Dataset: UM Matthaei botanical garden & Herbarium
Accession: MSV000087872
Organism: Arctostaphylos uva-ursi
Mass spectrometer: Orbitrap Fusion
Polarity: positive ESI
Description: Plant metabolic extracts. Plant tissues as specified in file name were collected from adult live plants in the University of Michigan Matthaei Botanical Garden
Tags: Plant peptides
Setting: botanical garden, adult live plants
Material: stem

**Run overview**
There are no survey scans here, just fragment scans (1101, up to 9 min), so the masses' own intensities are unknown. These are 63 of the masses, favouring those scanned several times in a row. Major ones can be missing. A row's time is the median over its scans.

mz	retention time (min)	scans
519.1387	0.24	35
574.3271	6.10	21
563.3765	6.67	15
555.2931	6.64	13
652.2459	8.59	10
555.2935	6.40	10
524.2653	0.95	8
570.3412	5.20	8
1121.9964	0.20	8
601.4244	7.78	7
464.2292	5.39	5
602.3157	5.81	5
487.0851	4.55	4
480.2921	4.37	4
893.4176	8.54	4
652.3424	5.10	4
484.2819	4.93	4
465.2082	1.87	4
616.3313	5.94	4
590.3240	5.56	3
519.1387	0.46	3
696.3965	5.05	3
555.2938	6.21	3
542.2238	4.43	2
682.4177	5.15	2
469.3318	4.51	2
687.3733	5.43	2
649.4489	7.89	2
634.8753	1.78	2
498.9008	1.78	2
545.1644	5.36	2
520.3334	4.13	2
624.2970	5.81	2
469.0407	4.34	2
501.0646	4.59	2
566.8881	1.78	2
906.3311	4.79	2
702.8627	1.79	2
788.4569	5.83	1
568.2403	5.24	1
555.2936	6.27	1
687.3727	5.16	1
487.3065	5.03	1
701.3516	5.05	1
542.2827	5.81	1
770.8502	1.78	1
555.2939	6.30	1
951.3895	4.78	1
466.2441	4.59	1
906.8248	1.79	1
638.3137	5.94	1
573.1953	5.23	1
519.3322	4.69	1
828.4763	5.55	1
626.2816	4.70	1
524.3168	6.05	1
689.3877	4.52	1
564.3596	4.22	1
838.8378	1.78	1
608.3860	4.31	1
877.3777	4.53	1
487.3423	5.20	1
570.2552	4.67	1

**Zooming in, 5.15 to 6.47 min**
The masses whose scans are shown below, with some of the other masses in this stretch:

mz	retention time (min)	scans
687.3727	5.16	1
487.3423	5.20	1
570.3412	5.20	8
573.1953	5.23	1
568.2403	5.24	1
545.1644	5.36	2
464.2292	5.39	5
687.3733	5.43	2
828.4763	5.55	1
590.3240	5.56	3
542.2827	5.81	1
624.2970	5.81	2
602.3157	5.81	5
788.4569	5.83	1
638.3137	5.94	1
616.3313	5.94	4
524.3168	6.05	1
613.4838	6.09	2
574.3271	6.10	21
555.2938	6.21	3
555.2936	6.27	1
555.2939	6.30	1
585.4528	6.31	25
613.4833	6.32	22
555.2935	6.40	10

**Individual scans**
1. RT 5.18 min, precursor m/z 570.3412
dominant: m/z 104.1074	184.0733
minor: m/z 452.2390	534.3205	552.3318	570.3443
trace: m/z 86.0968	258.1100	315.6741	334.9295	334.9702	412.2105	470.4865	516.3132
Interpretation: Tentatively the lipid LPC 18:1;O3 (C26H52NO10P, [M+H]+). (p = 0.94).
Annotated peaks:
  570.3443: C26H53NO10P+ precursor
  552.3318: C26H51NO9P+ (loss of H2O)
  534.3205: C26H49NO8P+ (loss of 2 H2O)
  452.2390: C20H39NO8P+
  412.2105: C17H35NO8P+
  184.0733: C5H15NO4P+
  104.1074: C5H14NO+
  86.0968: C5H12N+

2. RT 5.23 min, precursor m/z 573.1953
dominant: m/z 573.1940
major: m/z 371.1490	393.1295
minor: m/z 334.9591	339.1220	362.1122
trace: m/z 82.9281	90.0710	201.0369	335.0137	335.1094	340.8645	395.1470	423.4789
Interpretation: Best ion formula, uncertain: C27H34NaO12+. (p = 0.69).
Annotated peaks:
  573.1940: C27H34NaO12+ precursor
  395.1470: C21H24NaO6+
  393.1295: C21H22NaO6+
  371.1490: C21H23O6+
  362.1122: C20H19NaO5+•
  335.1094: C15H20NaO7+
  201.0369: C6H10NaO6+
Chance of each structure for C27H34O12 [M+Na]+:
  Dehydroborapetoside B, COC(=O)C1=CC(O)CC2C3(C)CC(c4ccoc4)OC(=O)C3=CC(OC3OC(CO)C(O)C(O)C3O)C12C (35%)
  COc1cc(-c2oc3c(OC)cc(CCCO)cc3c2COC2OC(CO)C(O)C(O)C2O)cc(OC)c1O (4%)
  other (61%)

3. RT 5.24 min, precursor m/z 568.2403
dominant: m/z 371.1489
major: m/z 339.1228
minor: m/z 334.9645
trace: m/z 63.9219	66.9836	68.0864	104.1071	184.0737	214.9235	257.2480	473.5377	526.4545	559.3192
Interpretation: Best ion formula, uncertain: C27H38NO12+. (p = 0.64).
Annotated peaks:
  371.1489: C21H23O6+

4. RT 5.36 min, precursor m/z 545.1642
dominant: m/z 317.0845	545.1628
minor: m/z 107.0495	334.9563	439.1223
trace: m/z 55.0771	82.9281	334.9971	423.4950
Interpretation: Likely formula C25H30O12 ([M+Na]+, ion C25H30NaO12+). (p = 0.91).
Annotated peaks:
  545.1628: C25H30NaO12+ precursor
  317.0845: C11H18NaO9+
  107.0495: C7H7O+

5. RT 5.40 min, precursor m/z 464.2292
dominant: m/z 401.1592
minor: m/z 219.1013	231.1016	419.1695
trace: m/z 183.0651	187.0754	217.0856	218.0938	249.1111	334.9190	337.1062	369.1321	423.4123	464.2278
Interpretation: Ranked ion formulas (unconfirmed): C24H34NO8+, score 0.36.

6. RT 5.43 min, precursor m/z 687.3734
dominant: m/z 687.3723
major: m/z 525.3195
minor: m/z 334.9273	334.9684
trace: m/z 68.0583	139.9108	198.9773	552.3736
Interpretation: Best ion formula, uncertain: C38H55O11+. A better scan would help confirm this. (p = 0.75).
Annotated peaks:
  687.3723: C38H55O11+ precursor
  525.3195: C32H45O6+

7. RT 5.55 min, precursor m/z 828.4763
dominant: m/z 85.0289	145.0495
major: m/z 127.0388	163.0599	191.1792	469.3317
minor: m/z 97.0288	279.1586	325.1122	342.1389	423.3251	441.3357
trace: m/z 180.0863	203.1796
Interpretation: Likely formula C42H66O15 ([M+NH4]+, ion C42H70NO15+). (p = 0.82).
Annotated peaks:
  469.3317: C30H45O4+
  441.3357: C29H45O3+
  423.3251: C29H43O2+
  342.1389: C12H24NO10+
  325.1122: C12H21O10+
  279.1586: C16H23O4+
  203.1796: C15H23+
  191.1792: C14H23+
  180.0863: C6H14NO5+
  163.0599: C6H11O5+
  145.0495: C6H9O4+
  127.0388: C6H7O3+
  97.0288: C5H5O2+
  85.0289: C4H5O2+

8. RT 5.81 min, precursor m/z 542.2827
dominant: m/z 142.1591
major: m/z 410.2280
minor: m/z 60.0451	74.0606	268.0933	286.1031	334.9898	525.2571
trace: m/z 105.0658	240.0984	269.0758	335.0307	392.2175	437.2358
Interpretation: Ranked ion formulas (unconfirmed): C27H41N3NaO7+, score 0.11. Precursor loses NH3 to 525.2571. Fragments with one fitting formula: 142.1591 C9H20N+, 105.0658 C3H9N2O2+, 74.0606 C3H8NO+, 60.0451 C2H6NO+.

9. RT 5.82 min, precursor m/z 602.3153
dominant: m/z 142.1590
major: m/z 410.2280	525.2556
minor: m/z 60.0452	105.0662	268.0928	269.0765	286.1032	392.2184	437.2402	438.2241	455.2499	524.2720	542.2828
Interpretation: Best ion formula, uncertain: C29H48NO12+. A better scan would help confirm this. (p = 0.51).
Annotated peaks:
  525.2556: C26H39NO10+•
  524.2720: C23H42NO12+ (loss of C6H6)
  455.2499: C20H39O11+
  438.2241: C23H34O8+•
  437.2402: C20H37O10+
  392.2184: C22H32O6+•

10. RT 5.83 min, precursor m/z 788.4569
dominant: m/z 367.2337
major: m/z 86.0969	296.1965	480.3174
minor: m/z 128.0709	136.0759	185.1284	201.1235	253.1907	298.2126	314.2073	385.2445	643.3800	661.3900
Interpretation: Fragments with one fitting formula: 136.0759 C8H10NO+, 128.0709 C6H10NO2+, 86.0969 C5H12N+. Possible markers: 136.0759 (tyrosine immonium), 86.0969 (leucine or isoleucine immonium).

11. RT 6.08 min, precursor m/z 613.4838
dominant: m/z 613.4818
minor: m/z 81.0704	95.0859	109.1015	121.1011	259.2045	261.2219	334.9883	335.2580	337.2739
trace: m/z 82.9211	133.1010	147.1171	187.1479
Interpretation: Best ion formula, uncertain: C39H65O5+.
Annotated peaks:
  613.4818: C39H65O5+ precursor
  337.2739: C21H37O3+
  335.2580: C21H35O3+
  261.2219: C18H29O+
  187.1479: C14H19+
  147.1171: C11H15+
  133.1010: C10H13+
  121.1011: C9H13+
  109.1015: C8H13+
  95.0859: C7H11+
  81.0704: C6H9+

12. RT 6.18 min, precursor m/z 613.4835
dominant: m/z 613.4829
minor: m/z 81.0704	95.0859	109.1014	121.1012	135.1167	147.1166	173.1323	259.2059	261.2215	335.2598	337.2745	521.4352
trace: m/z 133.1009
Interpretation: Likely formula C39H64O5 ([M+H]+, ion C39H65O5+). (p = 0.92). Likely class: Glycerolipids.
Annotated peaks:
  613.4829: C39H65O5+ precursor
  521.4352: C36H57O2+ (loss of C3H8O3)
  337.2745: C21H37O3+
  335.2598: C21H35O3+
  261.2215: C18H29O+
  259.2059: C18H27O+
  173.1323: C13H17+
  147.1166: C11H15+
  135.1167: C10H15+
  133.1009: C10H13+
  121.1012: C9H13+
  109.1014: C8H13+
  95.0859: C7H11+
  81.0704: C6H9+

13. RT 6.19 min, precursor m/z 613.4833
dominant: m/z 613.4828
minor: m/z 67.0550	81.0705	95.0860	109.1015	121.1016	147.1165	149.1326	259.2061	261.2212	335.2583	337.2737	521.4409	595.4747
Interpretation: Likely formula C39H64O5 ([M+H]+, ion C39H65O5+). (p = 0.92). Likely class: Glycerolipids.
Annotated peaks:
  613.4828: C39H65O5+ precursor
  595.4747: C39H63O4+ (loss of H2O)
  337.2737: C21H37O3+
  335.2583: C21H35O3+
  261.2212: C18H29O+
  259.2061: C18H27O+
  149.1326: C11H17+
  147.1165: C11H15+
  121.1016: C9H13+
  109.1015: C8H13+
  95.0860: C7H11+
  81.0705: C6H9+
  67.0550: C5H7+

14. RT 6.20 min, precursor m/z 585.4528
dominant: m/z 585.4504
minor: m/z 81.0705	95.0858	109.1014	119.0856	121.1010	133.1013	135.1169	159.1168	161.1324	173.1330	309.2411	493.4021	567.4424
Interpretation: Composition C37H61O5+; not identified further. (p = 0.96).
Annotated peaks:
  585.4504: C37H61O5+ precursor
  567.4424: C37H59O4+ (loss of H2O)
  493.4021: C34H53O2+ (loss of C3H8O3)
  173.1330: C13H17+
  161.1324: C12H17+
  159.1168: C12H15+
  135.1169: C10H15+
  133.1013: C10H13+
  121.1010: C9H13+
  119.0856: C9H11+
  109.1014: C8H13+
  95.0858: C7H11+
  81.0705: C6H9+

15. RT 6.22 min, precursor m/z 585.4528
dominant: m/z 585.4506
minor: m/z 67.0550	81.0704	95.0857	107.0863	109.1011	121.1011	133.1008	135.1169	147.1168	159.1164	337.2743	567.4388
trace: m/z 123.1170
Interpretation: Composition C37H61O5+; not identified further. (p = 0.96).
Annotated peaks:
  585.4506: C37H61O5+ precursor
  567.4388: C37H59O4+ (loss of H2O)
  337.2743: C21H37O3+
  159.1164: C12H15+
  147.1168: C11H15+
  135.1169: C10H15+
  133.1008: C10H13+
  123.1170: C9H15+
  121.1011: C9H13+
  109.1011: C8H13+
  107.0863: C8H11+
  95.0857: C7H11+
  81.0704: C6H9+
  67.0550: C5H7+

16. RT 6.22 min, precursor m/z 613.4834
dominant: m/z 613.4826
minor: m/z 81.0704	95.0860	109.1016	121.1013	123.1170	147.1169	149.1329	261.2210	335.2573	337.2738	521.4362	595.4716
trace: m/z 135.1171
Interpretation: Likely formula C39H64O5 ([M+H]+, ion C39H65O5+). (p = 0.93). Likely class: Glycerolipids.
Annotated peaks:
  613.4826: C39H65O5+ precursor
  595.4716: C39H63O4+ (loss of H2O)
  521.4362: C36H57O2+ (loss of C3H8O3)
  337.2738: C21H37O3+
  335.2573: C21H35O3+
  261.2210: C18H29O+
  149.1329: C11H17+
  147.1169: C11H15+
  135.1171: C10H15+
  123.1170: C9H15+
  121.1013: C9H13+
  109.1016: C8H13+
  95.0860: C7H11+
  81.0704: C6H9+

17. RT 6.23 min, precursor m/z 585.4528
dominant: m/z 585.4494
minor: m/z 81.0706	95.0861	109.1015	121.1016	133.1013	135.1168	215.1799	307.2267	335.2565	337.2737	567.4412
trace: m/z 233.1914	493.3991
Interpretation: Best ion formula, uncertain: C37H61O5+. (p = 0.84).
Annotated peaks:
  585.4494: C37H61O5+ precursor
  567.4412: C37H59O4+ (loss of H2O)
  337.2737: C21H37O3+
  307.2267: C19H31O3+
  233.1914: C16H25O+
  215.1799: C16H23+
  135.1168: C10H15+
  133.1013: C10H13+
  121.1016: C9H13+
  109.1015: C8H13+
  95.0861: C7H11+
  81.0706: C6H9+

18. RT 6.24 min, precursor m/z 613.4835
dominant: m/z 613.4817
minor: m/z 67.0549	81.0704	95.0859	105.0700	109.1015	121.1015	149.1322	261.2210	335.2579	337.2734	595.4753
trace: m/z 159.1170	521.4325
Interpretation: Likely formula C39H64O5 ([M+H]+, ion C39H65O5+). (p = 0.94). Likely class: Glycerolipids.
Annotated peaks:
  613.4817: C39H65O5+ precursor
  595.4753: C39H63O4+ (loss of H2O)
  337.2734: C21H37O3+
  335.2579: C21H35O3+
  261.2210: C18H29O+
  159.1170: C12H15+
  149.1322: C11H17+
  121.1015: C9H13+
  109.1015: C8H13+
  105.0700: C8H9+
  95.0859: C7H11+
  81.0704: C6H9+
  67.0549: C5H7+

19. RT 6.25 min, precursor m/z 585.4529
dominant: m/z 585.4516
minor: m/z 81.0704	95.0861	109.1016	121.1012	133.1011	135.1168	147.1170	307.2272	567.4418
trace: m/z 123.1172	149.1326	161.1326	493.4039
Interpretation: Composition C37H61O5+; not identified further. (p = 0.96).
Annotated peaks:
  585.4516: C37H61O5+ precursor
  567.4418: C37H59O4+ (loss of H2O)
  493.4039: C34H53O2+ (loss of C3H8O3)
  307.2272: C19H31O3+
  161.1326: C12H17+
  149.1326: C11H17+
  147.1170: C11H15+
  135.1168: C10H15+
  133.1011: C10H13+
  123.1172: C9H15+
  121.1012: C9H13+
  109.1016: C8H13+
  95.0861: C7H11+
  81.0704: C6H9+

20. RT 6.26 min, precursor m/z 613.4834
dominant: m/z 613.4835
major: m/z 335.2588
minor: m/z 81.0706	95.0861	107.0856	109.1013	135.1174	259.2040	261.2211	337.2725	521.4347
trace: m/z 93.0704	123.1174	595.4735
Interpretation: Likely formula C39H64O5 ([M+H]+, ion C39H65O5+). (p = 0.93). Likely class: Glycerolipids.
Annotated peaks:
  613.4835: C39H65O5+ precursor
  595.4735: C39H63O4+ (loss of H2O)
  521.4347: C36H57O2+ (loss of C3H8O3)
  337.2725: C21H37O3+
  335.2588: C21H35O3+
  261.2211: C18H29O+
  135.1174: C10H15+
  123.1174: C9H15+
  109.1013: C8H13+
  107.0856: C8H11+
  95.0861: C7H11+
  93.0704: C7H9+
  81.0706: C6H9+

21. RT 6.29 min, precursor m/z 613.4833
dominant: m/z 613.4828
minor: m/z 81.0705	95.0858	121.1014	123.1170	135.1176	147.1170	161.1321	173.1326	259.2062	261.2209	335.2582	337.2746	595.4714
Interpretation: Likely formula C39H64O5 ([M+H]+, ion C39H65O5+). (p = 0.96). Likely class: Glycerolipids.
Annotated peaks:
  613.4828: C39H65O5+ precursor
  595.4714: C39H63O4+ (loss of H2O)
  337.2746: C21H37O3+
  335.2582: C21H35O3+
  261.2209: C18H29O+
  259.2062: C18H27O+
  173.1326: C13H17+
  161.1321: C12H17+
  147.1170: C11H15+
  135.1176: C10H15+
  123.1170: C9H15+
  121.1014: C9H13+
  95.0858: C7H11+
  81.0705: C6H9+

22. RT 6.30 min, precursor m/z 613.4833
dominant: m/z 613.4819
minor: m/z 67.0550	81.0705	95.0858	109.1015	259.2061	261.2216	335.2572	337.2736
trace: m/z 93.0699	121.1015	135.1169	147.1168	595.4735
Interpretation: Likely formula C39H64O5 ([M+H]+, ion C39H65O5+). (p = 0.96). Likely class: Glycerolipids.
Annotated peaks:
  613.4819: C39H65O5+ precursor
  595.4735: C39H63O4+ (loss of H2O)
  337.2736: C21H37O3+
  335.2572: C21H35O3+
  261.2216: C18H29O+
  259.2061: C18H27O+
  147.1168: C11H15+
  135.1169: C10H15+
  121.1015: C9H13+
  109.1015: C8H13+
  95.0858: C7H11+
  93.0699: C7H9+
  81.0705: C6H9+
  67.0550: C5H7+

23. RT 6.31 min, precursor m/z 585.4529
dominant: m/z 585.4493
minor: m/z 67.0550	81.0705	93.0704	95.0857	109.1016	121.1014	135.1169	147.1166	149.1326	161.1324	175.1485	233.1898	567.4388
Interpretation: Composition C37H61O5+; not identified further. (p = 0.99). Likely class: Glycerolipids.
Annotated peaks:
  585.4493: C37H61O5+ precursor
  567.4388: C37H59O4+ (loss of H2O)
  233.1898: C16H25O+
  175.1485: C13H19+
  161.1324: C12H17+
  149.1326: C11H17+
  147.1166: C11H15+
  135.1169: C10H15+
  121.1014: C9H13+
  109.1016: C8H13+
  95.0857: C7H11+
  93.0704: C7H9+
  81.0705: C6H9+
  67.0550: C5H7+

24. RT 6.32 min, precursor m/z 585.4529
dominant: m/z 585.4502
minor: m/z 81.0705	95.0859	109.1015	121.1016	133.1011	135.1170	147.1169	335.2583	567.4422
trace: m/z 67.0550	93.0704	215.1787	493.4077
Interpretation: Composition C37H61O5+; not identified further. (p = 0.96).
Annotated peaks:
  585.4502: C37H61O5+ precursor
  567.4422: C37H59O4+ (loss of H2O)
  335.2583: C21H35O3+
  215.1787: C16H23+
  147.1169: C11H15+
  135.1170: C10H15+
  133.1011: C10H13+
  121.1016: C9H13+
  109.1015: C8H13+
  95.0859: C7H11+
  93.0704: C7H9+
  81.0705: C6H9+
  67.0550: C5H7+

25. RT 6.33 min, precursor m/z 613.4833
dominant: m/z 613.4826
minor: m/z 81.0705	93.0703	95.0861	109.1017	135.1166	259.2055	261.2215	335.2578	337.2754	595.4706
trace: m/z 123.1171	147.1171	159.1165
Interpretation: Likely formula C39H64O5 ([M+H]+, ion C39H65O5+). (p = 0.94). Likely class: Glycerolipids.
Annotated peaks:
  613.4826: C39H65O5+ precursor
  595.4706: C39H63O4+ (loss of H2O)
  337.2754: C21H37O3+
  335.2578: C21H35O3+
  261.2215: C18H29O+
  259.2055: C18H27O+
  159.1165: C12H15+
  147.1171: C11H15+
  135.1166: C10H15+
  123.1171: C9H15+
  109.1017: C8H13+
  95.0861: C7H11+
  93.0703: C7H9+
  81.0705: C6H9+

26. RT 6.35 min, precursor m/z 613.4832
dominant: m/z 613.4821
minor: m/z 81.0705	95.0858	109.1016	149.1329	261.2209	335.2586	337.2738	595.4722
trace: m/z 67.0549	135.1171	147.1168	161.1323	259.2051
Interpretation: Likely formula C39H64O5 ([M+H]+, ion C39H65O5+). (p = 0.95). Likely class: Glycerolipids.
Annotated peaks:
  613.4821: C39H65O5+ precursor
  595.4722: C39H63O4+ (loss of H2O)
  337.2738: C21H37O3+
  335.2586: C21H35O3+
  261.2209: C18H29O+
  259.2051: C18H27O+
  161.1323: C12H17+
  149.1329: C11H17+
  147.1168: C11H15+
  135.1171: C10H15+
  109.1016: C8H13+
  95.0858: C7H11+
  81.0705: C6H9+
  67.0549: C5H7+

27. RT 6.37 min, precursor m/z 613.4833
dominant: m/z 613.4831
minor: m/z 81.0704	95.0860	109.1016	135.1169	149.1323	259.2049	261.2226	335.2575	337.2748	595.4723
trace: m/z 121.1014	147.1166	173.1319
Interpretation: Likely formula C39H64O5 ([M+H]+, ion C39H65O5+). (p = 0.96). Likely class: Glycerolipids.
Annotated peaks:
  613.4831: C39H65O5+ precursor
  595.4723: C39H63O4+ (loss of H2O)
  337.2748: C21H37O3+
  335.2575: C21H35O3+
  261.2226: C18H29O+
  259.2049: C18H27O+
  173.1319: C13H17+
  149.1323: C11H17+
  147.1166: C11H15+
  135.1169: C10H15+
  121.1014: C9H13+
  109.1016: C8H13+
  95.0860: C7H11+
  81.0704: C6H9+

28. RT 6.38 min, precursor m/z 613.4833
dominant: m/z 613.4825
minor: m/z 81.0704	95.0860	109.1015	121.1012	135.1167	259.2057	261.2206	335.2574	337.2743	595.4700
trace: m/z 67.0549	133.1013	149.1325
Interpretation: Likely formula C39H64O5 ([M+H]+, ion C39H65O5+). (p = 0.96). Likely class: Glycerolipids.
Annotated peaks:
  613.4825: C39H65O5+ precursor
  595.4700: C39H63O4+ (loss of H2O)
  337.2743: C21H37O3+
  335.2574: C21H35O3+
  261.2206: C18H29O+
  259.2057: C18H27O+
  149.1325: C11H17+
  135.1167: C10H15+
  133.1013: C10H13+
  121.1012: C9H13+
  109.1015: C8H13+
  95.0860: C7H11+
  81.0704: C6H9+
  67.0549: C5H7+

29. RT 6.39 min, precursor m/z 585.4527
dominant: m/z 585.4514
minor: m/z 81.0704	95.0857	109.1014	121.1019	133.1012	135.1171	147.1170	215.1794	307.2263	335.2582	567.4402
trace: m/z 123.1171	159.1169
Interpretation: Composition C37H61O5+; not identified further. (p = 0.96).
Annotated peaks:
  585.4514: C37H61O5+ precursor
  567.4402: C37H59O4+ (loss of H2O)
  335.2582: C21H35O3+
  307.2263: C19H31O3+
  215.1794: C16H23+
  159.1169: C12H15+
  147.1170: C11H15+
  135.1171: C10H15+
  133.1012: C10H13+
  123.1171: C9H15+
  121.1019: C9H13+
  109.1014: C8H13+
  95.0857: C7H11+
  81.0704: C6H9+

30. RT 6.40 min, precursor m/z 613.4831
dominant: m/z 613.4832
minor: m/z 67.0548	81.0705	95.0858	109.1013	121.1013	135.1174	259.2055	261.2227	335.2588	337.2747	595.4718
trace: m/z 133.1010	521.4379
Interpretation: Likely formula C39H64O5 ([M+H]+, ion C39H65O5+). (p = 0.96). Likely class: Glycerolipids.
Annotated peaks:
  613.4832: C39H65O5+ precursor
  595.4718: C39H63O4+ (loss of H2O)
  521.4379: C36H57O2+ (loss of C3H8O3)
  337.2747: C21H37O3+
  335.2588: C21H35O3+
  261.2227: C18H29O+
  259.2055: C18H27O+
  135.1174: C10H15+
  133.1010: C10H13+
  121.1013: C9H13+
  109.1013: C8H13+
  95.0858: C7H11+
  81.0705: C6H9+
  67.0548: C5H7+

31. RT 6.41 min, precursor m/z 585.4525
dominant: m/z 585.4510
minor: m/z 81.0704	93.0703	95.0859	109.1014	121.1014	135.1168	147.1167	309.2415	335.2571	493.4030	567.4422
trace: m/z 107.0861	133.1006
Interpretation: Composition C37H61O5+; not identified further. (p = 0.99). Likely class: Glycerolipids.
Annotated peaks:
  585.4510: C37H61O5+ precursor
  567.4422: C37H59O4+ (loss of H2O)
  493.4030: C34H53O2+ (loss of C3H8O3)
  335.2571: C21H35O3+
  309.2415: C19H33O3+
  147.1167: C11H15+
  135.1168: C10H15+
  133.1006: C10H13+
  121.1014: C9H13+
  109.1014: C8H13+
  107.0861: C8H11+
  95.0859: C7H11+
  93.0703: C7H9+
  81.0704: C6H9+

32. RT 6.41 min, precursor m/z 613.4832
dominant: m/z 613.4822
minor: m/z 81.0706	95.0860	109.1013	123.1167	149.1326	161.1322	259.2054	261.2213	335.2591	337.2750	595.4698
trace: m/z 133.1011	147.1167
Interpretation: Likely formula C39H64O5 ([M+H]+, ion C39H65O5+). (p = 0.96). Likely class: Glycerolipids.
Annotated peaks:
  613.4822: C39H65O5+ precursor
  595.4698: C39H63O4+ (loss of H2O)
  337.2750: C21H37O3+
  335.2591: C21H35O3+
  261.2213: C18H29O+
  259.2054: C18H27O+
  161.1322: C12H17+
  149.1326: C11H17+
  147.1167: C11H15+
  133.1011: C10H13+
  123.1167: C9H15+
  109.1013: C8H13+
  95.0860: C7H11+
  81.0706: C6H9+

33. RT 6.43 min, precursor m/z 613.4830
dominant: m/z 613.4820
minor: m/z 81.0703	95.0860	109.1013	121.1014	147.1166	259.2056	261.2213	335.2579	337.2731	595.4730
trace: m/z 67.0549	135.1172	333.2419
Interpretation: Likely formula C39H64O5 ([M+H]+, ion C39H65O5+). (p = 0.97). Likely class: Glycerolipids.
Annotated peaks:
  613.4820: C39H65O5+ precursor
  595.4730: C39H63O4+ (loss of H2O)
  337.2731: C21H37O3+
  335.2579: C21H35O3+
  333.2419: C21H33O3+
  261.2213: C18H29O+
  259.2056: C18H27O+
  147.1166: C11H15+
  135.1172: C10H15+
  121.1014: C9H13+
  109.1013: C8H13+
  95.0860: C7H11+
  81.0703: C6H9+
  67.0549: C5H7+

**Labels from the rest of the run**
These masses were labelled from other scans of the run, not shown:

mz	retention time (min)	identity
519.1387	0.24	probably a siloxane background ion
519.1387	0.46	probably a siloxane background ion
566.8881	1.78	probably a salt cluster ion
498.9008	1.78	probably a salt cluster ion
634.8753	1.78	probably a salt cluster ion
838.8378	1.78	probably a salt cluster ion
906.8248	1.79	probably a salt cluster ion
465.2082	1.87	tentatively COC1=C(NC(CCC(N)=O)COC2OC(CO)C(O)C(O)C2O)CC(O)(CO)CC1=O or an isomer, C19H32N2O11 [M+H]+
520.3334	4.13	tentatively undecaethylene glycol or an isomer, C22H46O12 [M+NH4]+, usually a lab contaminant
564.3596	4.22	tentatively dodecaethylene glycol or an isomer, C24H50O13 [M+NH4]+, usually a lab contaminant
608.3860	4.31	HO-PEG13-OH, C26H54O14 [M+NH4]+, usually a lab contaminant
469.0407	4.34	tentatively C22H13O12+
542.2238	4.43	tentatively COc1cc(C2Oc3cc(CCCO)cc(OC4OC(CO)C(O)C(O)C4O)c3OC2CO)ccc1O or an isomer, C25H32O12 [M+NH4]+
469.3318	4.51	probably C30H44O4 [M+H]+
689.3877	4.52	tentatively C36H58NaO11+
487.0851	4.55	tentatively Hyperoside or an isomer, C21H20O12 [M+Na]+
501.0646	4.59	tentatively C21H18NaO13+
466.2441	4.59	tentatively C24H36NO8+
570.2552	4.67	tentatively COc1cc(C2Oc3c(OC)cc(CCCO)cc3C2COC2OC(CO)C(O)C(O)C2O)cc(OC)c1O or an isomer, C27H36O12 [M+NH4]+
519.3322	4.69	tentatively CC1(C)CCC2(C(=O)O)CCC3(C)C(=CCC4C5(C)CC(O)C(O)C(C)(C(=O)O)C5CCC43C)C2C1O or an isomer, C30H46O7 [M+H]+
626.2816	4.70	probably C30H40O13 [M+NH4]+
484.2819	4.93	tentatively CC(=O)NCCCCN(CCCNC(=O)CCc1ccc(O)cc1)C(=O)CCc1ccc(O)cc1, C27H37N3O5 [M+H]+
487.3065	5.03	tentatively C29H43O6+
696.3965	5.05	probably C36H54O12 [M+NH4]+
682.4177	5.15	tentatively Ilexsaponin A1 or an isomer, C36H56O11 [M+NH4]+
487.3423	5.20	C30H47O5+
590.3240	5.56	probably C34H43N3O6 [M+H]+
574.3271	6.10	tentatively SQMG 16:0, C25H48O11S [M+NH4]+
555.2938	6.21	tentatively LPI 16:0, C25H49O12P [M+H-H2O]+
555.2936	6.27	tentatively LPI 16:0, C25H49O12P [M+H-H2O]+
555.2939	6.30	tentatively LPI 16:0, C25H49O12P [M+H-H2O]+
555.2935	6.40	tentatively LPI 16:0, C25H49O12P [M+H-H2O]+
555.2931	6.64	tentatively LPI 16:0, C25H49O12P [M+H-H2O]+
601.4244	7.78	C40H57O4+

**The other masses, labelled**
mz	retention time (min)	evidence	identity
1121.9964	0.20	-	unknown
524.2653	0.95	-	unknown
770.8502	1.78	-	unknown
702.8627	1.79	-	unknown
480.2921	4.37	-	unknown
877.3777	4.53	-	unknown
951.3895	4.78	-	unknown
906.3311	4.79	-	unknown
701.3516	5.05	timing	probably [M+Na]+ of the molecule that gives 696.3965 (C36H54O12)
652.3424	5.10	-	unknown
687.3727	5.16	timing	probably [M+Na]+ of the molecule that gives 682.4177 (tentatively Ilexsaponin A1 or an isomer)
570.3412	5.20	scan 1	tentatively LPC 18:1;O3, C26H52NO10P [M+H]+
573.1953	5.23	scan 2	tentatively C27H34NaO12+
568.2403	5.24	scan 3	tentatively C27H38NO12+
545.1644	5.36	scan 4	probably C25H30O12 [M+Na]+
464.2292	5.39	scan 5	unknown
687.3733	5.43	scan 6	tentatively C38H55O11+
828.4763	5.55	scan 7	probably C42H66O15 [M+NH4]+
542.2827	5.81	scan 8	unknown
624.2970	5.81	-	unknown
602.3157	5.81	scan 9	tentatively C29H48NO12+
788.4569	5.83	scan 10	unknown
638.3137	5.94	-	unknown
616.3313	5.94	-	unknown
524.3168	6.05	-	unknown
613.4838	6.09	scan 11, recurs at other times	tentatively C39H65O5+ (perhaps background, or a peak's tail)
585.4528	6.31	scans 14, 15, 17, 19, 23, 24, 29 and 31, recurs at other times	C37H61O5+ (perhaps background, or a peak's tail)
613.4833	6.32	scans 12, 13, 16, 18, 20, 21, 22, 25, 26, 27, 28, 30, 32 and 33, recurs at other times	probably C39H64O5 [M+H]+ (perhaps background, or a peak's tail)
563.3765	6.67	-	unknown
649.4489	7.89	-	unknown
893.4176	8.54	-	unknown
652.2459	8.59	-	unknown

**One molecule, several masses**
- At 5.05 min, 2 masses probably come from one molecule, C36H54O12: 696.3965 [M+NH4]+ and 701.3516 [M+Na]+.
- At 5.15 min, 2 masses probably come from one molecule, tentatively Ilexsaponin A1 or an isomer (C36H56O11): 682.4177 [M+NH4]+ and 687.3727 [M+Na]+.